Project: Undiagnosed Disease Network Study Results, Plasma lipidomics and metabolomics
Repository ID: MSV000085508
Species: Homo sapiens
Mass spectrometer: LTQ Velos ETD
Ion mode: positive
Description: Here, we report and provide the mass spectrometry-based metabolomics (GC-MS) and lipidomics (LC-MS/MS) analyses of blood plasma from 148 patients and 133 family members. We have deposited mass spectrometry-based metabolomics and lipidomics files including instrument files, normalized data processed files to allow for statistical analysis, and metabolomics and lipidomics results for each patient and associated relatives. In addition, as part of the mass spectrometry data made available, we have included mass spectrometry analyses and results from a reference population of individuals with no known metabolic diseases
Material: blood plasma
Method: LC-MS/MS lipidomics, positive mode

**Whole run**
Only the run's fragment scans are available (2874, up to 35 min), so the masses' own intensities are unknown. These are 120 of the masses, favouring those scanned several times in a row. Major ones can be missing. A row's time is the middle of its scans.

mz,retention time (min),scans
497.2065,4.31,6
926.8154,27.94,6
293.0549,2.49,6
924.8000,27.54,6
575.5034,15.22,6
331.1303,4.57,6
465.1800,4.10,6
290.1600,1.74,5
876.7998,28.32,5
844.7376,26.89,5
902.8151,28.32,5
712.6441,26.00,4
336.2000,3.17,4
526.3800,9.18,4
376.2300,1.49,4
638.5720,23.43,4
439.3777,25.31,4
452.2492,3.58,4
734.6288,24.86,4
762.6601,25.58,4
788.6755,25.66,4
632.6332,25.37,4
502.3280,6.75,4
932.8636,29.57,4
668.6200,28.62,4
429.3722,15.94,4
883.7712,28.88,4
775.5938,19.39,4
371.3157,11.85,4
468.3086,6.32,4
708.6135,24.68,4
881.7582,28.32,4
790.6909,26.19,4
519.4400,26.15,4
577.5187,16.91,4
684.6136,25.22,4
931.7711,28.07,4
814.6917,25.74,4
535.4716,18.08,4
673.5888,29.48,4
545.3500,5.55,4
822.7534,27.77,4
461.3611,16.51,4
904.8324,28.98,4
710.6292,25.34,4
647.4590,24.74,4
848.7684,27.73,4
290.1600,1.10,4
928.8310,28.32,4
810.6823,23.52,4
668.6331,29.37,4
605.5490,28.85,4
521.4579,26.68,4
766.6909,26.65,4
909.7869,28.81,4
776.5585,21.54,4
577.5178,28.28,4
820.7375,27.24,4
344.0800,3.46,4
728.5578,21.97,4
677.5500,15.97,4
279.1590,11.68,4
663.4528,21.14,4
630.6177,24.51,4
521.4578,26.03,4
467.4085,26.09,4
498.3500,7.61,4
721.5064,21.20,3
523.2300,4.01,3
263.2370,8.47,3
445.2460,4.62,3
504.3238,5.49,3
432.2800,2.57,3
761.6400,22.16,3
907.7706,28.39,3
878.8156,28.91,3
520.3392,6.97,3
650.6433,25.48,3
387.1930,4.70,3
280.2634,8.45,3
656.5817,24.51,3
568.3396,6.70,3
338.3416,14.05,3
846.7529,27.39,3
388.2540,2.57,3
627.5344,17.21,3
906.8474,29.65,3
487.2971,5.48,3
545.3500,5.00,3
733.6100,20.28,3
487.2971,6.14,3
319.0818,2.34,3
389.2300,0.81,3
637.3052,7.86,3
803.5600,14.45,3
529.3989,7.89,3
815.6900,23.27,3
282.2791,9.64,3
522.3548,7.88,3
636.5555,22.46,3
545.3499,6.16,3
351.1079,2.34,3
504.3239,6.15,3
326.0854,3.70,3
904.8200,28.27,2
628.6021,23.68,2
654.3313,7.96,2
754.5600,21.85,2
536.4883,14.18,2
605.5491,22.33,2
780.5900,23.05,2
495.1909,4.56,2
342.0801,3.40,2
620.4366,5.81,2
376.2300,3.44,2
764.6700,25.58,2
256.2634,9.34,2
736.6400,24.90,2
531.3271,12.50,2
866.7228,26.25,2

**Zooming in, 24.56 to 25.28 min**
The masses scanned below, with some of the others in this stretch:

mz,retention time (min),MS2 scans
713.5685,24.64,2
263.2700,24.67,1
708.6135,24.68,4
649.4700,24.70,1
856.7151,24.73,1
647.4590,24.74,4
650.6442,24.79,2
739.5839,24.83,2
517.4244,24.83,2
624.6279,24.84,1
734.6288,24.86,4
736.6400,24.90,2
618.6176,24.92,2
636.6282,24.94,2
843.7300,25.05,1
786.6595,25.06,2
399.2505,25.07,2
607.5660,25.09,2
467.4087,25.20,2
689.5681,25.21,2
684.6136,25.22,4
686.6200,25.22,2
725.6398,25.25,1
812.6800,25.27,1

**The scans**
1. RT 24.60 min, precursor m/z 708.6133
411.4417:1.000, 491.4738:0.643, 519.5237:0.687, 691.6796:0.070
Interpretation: Composition C43H82NO6+; not identified further. A better scan would help confirm this.

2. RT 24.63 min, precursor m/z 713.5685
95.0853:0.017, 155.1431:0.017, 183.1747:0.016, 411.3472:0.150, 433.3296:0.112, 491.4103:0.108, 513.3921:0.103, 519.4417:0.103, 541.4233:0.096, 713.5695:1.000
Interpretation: Tentative composition C43H78NaO6+.
Fragment ions: 713.5695: C43H78NaO6+ (precursor) | 541.4233: C33H58NaO4+ (C10H20O2 lost) | 519.4417: C33H59O4+ (C10H19NaO2 lost) | 513.3921: C31H54NaO4+ | 491.4103: C31H55O4+ | 411.3472: C25H47O4+ | 183.1747: C12H23O+ | 155.1431: C10H19O+ | 95.0853: C7H11+

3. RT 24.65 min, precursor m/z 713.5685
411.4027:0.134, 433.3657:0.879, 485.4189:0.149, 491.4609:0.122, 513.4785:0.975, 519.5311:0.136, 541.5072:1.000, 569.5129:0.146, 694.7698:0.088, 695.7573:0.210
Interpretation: Composition C43H78NaO6+; not identified further. A better scan would help confirm this.

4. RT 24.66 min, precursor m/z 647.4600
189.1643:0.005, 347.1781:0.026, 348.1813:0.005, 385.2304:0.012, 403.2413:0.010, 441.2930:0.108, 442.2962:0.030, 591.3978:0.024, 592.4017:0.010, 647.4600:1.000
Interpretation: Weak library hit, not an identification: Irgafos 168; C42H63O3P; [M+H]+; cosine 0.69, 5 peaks. No formula scored well. Precursor loses C4H8 to 591.3978.

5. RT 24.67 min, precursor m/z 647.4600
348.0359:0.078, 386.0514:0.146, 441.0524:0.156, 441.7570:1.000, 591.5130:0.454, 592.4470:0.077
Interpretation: Composition C42H64O3P+; not identified further. A better scan would help confirm this. Much of the strong signal is not assigned to this ion.

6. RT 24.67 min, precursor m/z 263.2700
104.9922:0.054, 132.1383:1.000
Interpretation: Tentative composition C14H35N2O2+.
Fragment ions: 132.1383: C7H18NO+ (C7H17NO lost)

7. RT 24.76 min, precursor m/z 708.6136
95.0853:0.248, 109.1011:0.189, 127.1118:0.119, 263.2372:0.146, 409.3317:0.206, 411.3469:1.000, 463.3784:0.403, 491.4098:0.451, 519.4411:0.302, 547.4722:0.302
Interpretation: Lipid: TG 40:2 (C43H78O6, [M+NH4]+).
Fragment ions: 547.4722: C35H63O4+ (C8H19NO2 lost) | 519.4411: C33H59O4+ (C10H23NO2 lost) | 491.4098: C31H55O4+ | 463.3784: C29H51O4+ | 411.3469: C25H47O4+ | 409.3317: C25H45O4+ | 263.2372: C18H31O+ | 127.1118: C8H15O+ | 109.1011: C8H13+ | 95.0853: C7H11+

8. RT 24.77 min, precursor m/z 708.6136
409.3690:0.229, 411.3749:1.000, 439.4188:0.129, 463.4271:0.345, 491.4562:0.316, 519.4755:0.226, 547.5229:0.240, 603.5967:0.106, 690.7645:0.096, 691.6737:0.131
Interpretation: Composition C43H82NO6+; not identified further. A better scan would help confirm this.

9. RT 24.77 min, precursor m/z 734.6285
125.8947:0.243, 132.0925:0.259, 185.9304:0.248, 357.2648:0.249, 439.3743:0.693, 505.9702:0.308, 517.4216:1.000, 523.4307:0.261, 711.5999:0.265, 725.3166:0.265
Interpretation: Tentative composition C45H84NO6+.

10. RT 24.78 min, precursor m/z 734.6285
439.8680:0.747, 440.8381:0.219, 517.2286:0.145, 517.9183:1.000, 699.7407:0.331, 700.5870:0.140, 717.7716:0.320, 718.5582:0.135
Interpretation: Tentative composition C45H84NO6+. A better scan would help confirm this. Much of the strong signal is not assigned to this ion.

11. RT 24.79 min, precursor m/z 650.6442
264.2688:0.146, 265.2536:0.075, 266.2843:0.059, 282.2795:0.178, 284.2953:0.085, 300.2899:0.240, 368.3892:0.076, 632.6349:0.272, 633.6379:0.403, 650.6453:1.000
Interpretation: [M+H]+ of Cer 18:1;O2/24:0, C42H83NO3 (rule-based lipid annotation).
Fragment ions: 650.6453: C42H84NO3+ (precursor) | 632.6349: C42H82NO2+ (H2O lost) | 368.3892: C24H50NO+ | 300.2899: C18H38NO2+ | 284.2953: C18H38NO+ | 282.2795: C18H36NO+ | 266.2843: C18H36N+ | 265.2536: C18H33O+ | 264.2688: C18H34N+

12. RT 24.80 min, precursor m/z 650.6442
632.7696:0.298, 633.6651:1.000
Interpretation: Tentative composition C42H84NO3+. Much of the strong signal is not assigned to this ion.

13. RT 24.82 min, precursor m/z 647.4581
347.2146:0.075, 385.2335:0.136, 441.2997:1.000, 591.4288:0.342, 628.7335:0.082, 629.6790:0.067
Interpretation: Tentative composition C42H64O3P+. A better scan would help confirm this.

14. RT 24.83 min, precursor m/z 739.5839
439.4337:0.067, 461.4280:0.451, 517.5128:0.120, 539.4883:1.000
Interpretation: Composition C45H80NaO6+; not identified further. A better scan would help confirm this. Much of the strong signal is not assigned to this ion.

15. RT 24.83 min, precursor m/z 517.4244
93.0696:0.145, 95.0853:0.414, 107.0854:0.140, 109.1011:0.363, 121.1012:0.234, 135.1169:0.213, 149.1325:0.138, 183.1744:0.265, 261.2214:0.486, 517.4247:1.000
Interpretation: Composition C33H57O4+; not identified further.
Fragment ions: 517.4247: C33H57O4+ (precursor) | 261.2214: C18H29O+ | 183.1744: C12H23O+ | 149.1325: C11H17+ | 135.1169: C10H15+ | 121.1012: C9H13+ | 109.1011: C8H13+ | 107.0854: C8H11+ | 95.0853: C7H11+ | 93.0696: C7H9+

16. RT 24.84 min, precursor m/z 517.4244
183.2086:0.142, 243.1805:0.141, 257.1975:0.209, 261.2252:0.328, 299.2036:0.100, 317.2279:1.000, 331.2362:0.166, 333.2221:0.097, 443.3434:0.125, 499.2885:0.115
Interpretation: Composition C33H57O4+; not identified further. A better scan would help confirm this. Much of the strong signal is not assigned to this ion.

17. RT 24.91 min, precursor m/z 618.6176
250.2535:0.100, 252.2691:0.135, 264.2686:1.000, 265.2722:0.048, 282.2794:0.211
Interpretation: ceramide; Cer 18:1;O2/23:0; C41H81NO3; [M+H-H2O]+.
Fragment ions: 282.2794: C18H36NO+ | 264.2686: C18H34N+ | 252.2691: C17H34N+ | 250.2535: C17H32N+

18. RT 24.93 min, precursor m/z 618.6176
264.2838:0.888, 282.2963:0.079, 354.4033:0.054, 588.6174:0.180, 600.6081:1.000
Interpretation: Likely inorganic or metal-containing ion. A better scan would help confirm this.

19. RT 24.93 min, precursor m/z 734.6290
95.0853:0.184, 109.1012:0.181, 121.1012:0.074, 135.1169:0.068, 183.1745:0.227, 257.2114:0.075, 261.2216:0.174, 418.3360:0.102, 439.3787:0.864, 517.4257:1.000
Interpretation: Level 3: TG 42:3 | C45H80O6 | [M+NH4]+.
Fragment ions: 517.4257: C33H57O4+ | 439.3787: C27H51O4+ | 261.2216: C18H29O+ | 257.2114: C15H29O3+ | 183.1745: C12H23O+ | 135.1169: C10H15+ | 121.1012: C9H13+ | 109.1012: C8H13+ | 95.0853: C7H11+

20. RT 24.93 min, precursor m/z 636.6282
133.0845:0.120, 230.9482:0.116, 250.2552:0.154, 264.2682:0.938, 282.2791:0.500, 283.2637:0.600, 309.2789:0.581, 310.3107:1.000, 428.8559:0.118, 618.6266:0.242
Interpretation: Appears at about the same time as scan 17, and the two masses fit one molecule, C41H81NO3, as [M+H-H2O]+ there and [M+H]+ here. The fragments point to ceramide: Cer 18:1;O2/23:0, C41H81NO3, [M+H]+.
Fragment ions: 310.3107: C20H40NO+ | 309.2789: C20H37O2+ | 283.2637: C18H35O2+ | 282.2791: C18H36NO+ | 264.2682: C18H34N+

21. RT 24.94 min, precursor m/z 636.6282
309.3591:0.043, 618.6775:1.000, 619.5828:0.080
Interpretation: Comes out with scan 17, and together they fit one molecule, C41H81NO3, as [M+H-H2O]+ there and [M+H]+ here. That would make the ion C41H82NO3+.

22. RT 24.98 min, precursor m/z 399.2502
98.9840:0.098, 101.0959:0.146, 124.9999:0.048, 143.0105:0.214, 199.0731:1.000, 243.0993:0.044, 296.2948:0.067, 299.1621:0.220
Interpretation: Formula C18H39O7P, ion [M+H]+. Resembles Tri(butoxyethyl)phosphate (CCCCOCCOP(=O)(OCCOCCCC)OCCOCCCC) but not peak for peak; possibly an isomer.
Fragment ions: 299.1621: C12H28O6P+ (C6H12O lost) | 243.0993: C8H20O6P+ (C10H20O lost) | 199.0731: C6H16O5P+ | 143.0105: C2H8O5P+ | 124.9999: C2H6O4P+ | 101.0959: C6H13O+ | 98.9840: H4O4P+

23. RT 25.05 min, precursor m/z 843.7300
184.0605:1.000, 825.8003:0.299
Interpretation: Tentative composition C49H100N2O6P+. A better scan would help confirm this.

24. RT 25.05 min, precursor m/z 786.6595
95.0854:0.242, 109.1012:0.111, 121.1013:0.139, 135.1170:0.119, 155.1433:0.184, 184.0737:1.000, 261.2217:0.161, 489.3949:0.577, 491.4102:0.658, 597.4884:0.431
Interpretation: [M+NH4]+ of TG 46:5, C49H84O6 (rule-based lipid annotation).
Fragment ions: 597.4884: C39H65O4+ (C10H23NO2 lost) | 491.4102: C31H55O4+ | 489.3949: C31H53O4+ | 261.2217: C18H29O+ | 155.1433: C10H19O+ | 135.1170: C10H15+ | 121.1013: C9H13+ | 109.1012: C8H13+ | 95.0854: C7H11+

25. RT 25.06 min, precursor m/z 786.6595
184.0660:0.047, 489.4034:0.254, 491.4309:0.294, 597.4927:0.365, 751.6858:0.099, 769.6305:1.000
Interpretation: Tentative composition C49H88NO6+.

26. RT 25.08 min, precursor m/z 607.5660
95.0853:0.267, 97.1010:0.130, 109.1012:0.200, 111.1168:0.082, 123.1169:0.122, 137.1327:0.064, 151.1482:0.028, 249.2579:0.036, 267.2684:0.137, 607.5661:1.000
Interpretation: Composition C39H75O4+; not identified further.
Fragment ions: 607.5661: C39H75O4+ (precursor) | 267.2684: C18H35O+ | 249.2579: C18H33+ | 151.1482: C11H19+ | 137.1327: C10H17+ | 123.1169: C9H15+ | 111.1168: C8H15+ | 109.1012: C8H13+ | 97.1010: C7H13+ | 95.0853: C7H11+

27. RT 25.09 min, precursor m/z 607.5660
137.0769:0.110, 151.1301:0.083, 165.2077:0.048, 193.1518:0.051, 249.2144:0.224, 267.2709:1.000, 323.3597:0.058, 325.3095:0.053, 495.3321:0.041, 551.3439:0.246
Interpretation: Composition C39H75O4+; not identified further. A better scan would help confirm this.

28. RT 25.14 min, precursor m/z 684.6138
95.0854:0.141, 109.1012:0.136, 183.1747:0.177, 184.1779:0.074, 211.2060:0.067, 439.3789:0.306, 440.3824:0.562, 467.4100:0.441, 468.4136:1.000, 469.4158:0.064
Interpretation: Lipid: TG 38:0 (C41H78O6, [M+NH4]+).
Fragment ions: 467.4100: C29H55O4+ | 439.3789: C27H51O4+ | 211.2060: C14H27O+ | 183.1747: C12H23O+ | 109.1012: C8H13+ | 95.0854: C7H11+

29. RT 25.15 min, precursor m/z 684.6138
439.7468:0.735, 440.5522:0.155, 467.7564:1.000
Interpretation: Composition C41H82NO6+; not identified further. A better scan would help confirm this. Much of the strong signal is not assigned to this ion.

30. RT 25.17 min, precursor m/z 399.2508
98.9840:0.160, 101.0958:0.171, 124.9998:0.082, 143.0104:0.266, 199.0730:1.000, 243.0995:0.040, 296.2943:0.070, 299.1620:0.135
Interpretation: [M+H]+ of C18H39O7P. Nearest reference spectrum Tri(butoxyethyl)phosphate, CCCCOCCOP(=O)(OCCOCCCC)OCCOCCCC; the fit is partial, so an isomer is as likely.
Fragment ions: 299.1620: C12H28O6P+ (C6H12O lost) | 243.0995: C8H20O6P+ (C10H20O lost) | 199.0730: C6H16O5P+ | 143.0104: C2H8O5P+ | 124.9998: C2H6O4P+

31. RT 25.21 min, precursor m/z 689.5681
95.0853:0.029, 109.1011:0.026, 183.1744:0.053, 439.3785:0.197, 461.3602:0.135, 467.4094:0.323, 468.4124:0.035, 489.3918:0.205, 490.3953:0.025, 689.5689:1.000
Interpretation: Comes out with scan 28, and together they fit one molecule, C41H78O6, as [M+NH4]+ there and [M+Na]+ here. So this ion is probably C41H78NaO6+.
Fragment ions: 689.5689: C41H78NaO6+ (precursor) | 489.3918: C29H54NaO4+ | 467.4094: C29H55O4+ | 461.3602: C27H50NaO4+ | 439.3785: C27H51O4+ | 183.1744: C12H23O+ | 109.1011: C8H13+ | 95.0853: C7H11+

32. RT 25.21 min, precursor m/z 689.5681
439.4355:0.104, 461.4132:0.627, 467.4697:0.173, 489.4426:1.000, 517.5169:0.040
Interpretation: Comes out with scan 28, and together they fit one molecule, C41H78O6, as [M+NH4]+ there and [M+Na]+ here. That would make the ion C41H78NaO6+.

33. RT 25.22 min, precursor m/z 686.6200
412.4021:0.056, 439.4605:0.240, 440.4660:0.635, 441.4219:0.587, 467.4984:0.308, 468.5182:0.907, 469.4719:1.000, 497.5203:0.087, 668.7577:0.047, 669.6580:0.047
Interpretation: Composition C41H82NO6+; not identified further. The selected precursor is its M+2 isotope peak.

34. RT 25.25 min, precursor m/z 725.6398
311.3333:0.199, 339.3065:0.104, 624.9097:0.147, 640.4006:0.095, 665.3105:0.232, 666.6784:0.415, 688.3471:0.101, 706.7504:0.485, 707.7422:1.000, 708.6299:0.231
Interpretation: Tentative composition C43H85N2O6+. Another ion of the same compound would help confirm this.

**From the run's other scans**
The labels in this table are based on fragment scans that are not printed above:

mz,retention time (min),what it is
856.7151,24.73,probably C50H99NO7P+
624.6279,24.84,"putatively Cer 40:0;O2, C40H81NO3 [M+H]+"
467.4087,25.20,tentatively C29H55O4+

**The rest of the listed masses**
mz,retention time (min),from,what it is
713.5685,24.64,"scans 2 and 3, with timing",probably [M+Na]+ of the molecule that gives 708.6135 (TG 40:2)
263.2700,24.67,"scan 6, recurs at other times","tentatively C14H35N2O2+ (perhaps background, or a peak's tail)"
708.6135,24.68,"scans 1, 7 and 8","TG 40:2, C43H78O6 [M+NH4]+"
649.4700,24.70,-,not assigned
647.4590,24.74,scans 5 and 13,probably C42H64O3P+ (the spectrum may be mixed)
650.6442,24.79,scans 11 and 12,"Cer 18:1;O2/24:0, C42H83NO3 [M+H]+"
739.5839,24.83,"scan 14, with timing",probably [M+Na]+ of the molecule that gives 734.6288 (TG 42:3)
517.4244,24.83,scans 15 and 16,C33H57O4+
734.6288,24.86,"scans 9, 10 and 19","TG 42:3, C45H80O6 [M+NH4]+"
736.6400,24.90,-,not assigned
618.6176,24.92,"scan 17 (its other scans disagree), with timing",probably [M+H-H2O]+ of the molecule that gives 636.6282 (Cer 18:1;O2/23:0)
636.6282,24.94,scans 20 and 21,"Cer 18:1;O2/23:0, C41H81NO3 [M+H]+"
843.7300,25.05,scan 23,tentatively C49H100N2O6P+
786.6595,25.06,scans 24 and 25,"TG 46:5, C49H84O6 [M+NH4]+"
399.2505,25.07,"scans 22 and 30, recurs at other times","tentatively Tri(butoxyethyl)phosphate or an isomer, C18H39O7P [M+H]+, usually a lab contaminant (perhaps background, or a peak's tail)"
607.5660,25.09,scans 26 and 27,C39H75O4+
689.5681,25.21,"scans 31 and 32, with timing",probably [M+Na]+ of the molecule that gives 684.6136 (TG 38:0)
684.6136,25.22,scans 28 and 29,"TG 38:0, C41H78O6 [M+NH4]+"
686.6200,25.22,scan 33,perhaps an isotope peak of C41H82NO6+
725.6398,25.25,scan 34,tentatively C43H85N2O6+
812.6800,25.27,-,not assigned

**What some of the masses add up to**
- At 24.68 min, 2 masses probably come from one molecule, TG 40:2 (C43H78O6): 708.6135 [M+NH4]+ and 713.5685 [M+Na]+.
- At 24.86 min, 2 masses probably come from one molecule, TG 42:3 (C45H80O6): 734.6288 [M+NH4]+ and 739.5839 [M+Na]+.
- At 24.94 min, 2 masses probably come from one molecule, Cer 18:1;O2/23:0 (C41H81NO3): 636.6282 [M+H]+ and 618.6176 [M+H-H2O]+.
- At 25.22 min, 2 masses probably come from one molecule, TG 38:0 (C41H78O6): 684.6136 [M+NH4]+ and 689.5681 [M+Na]+.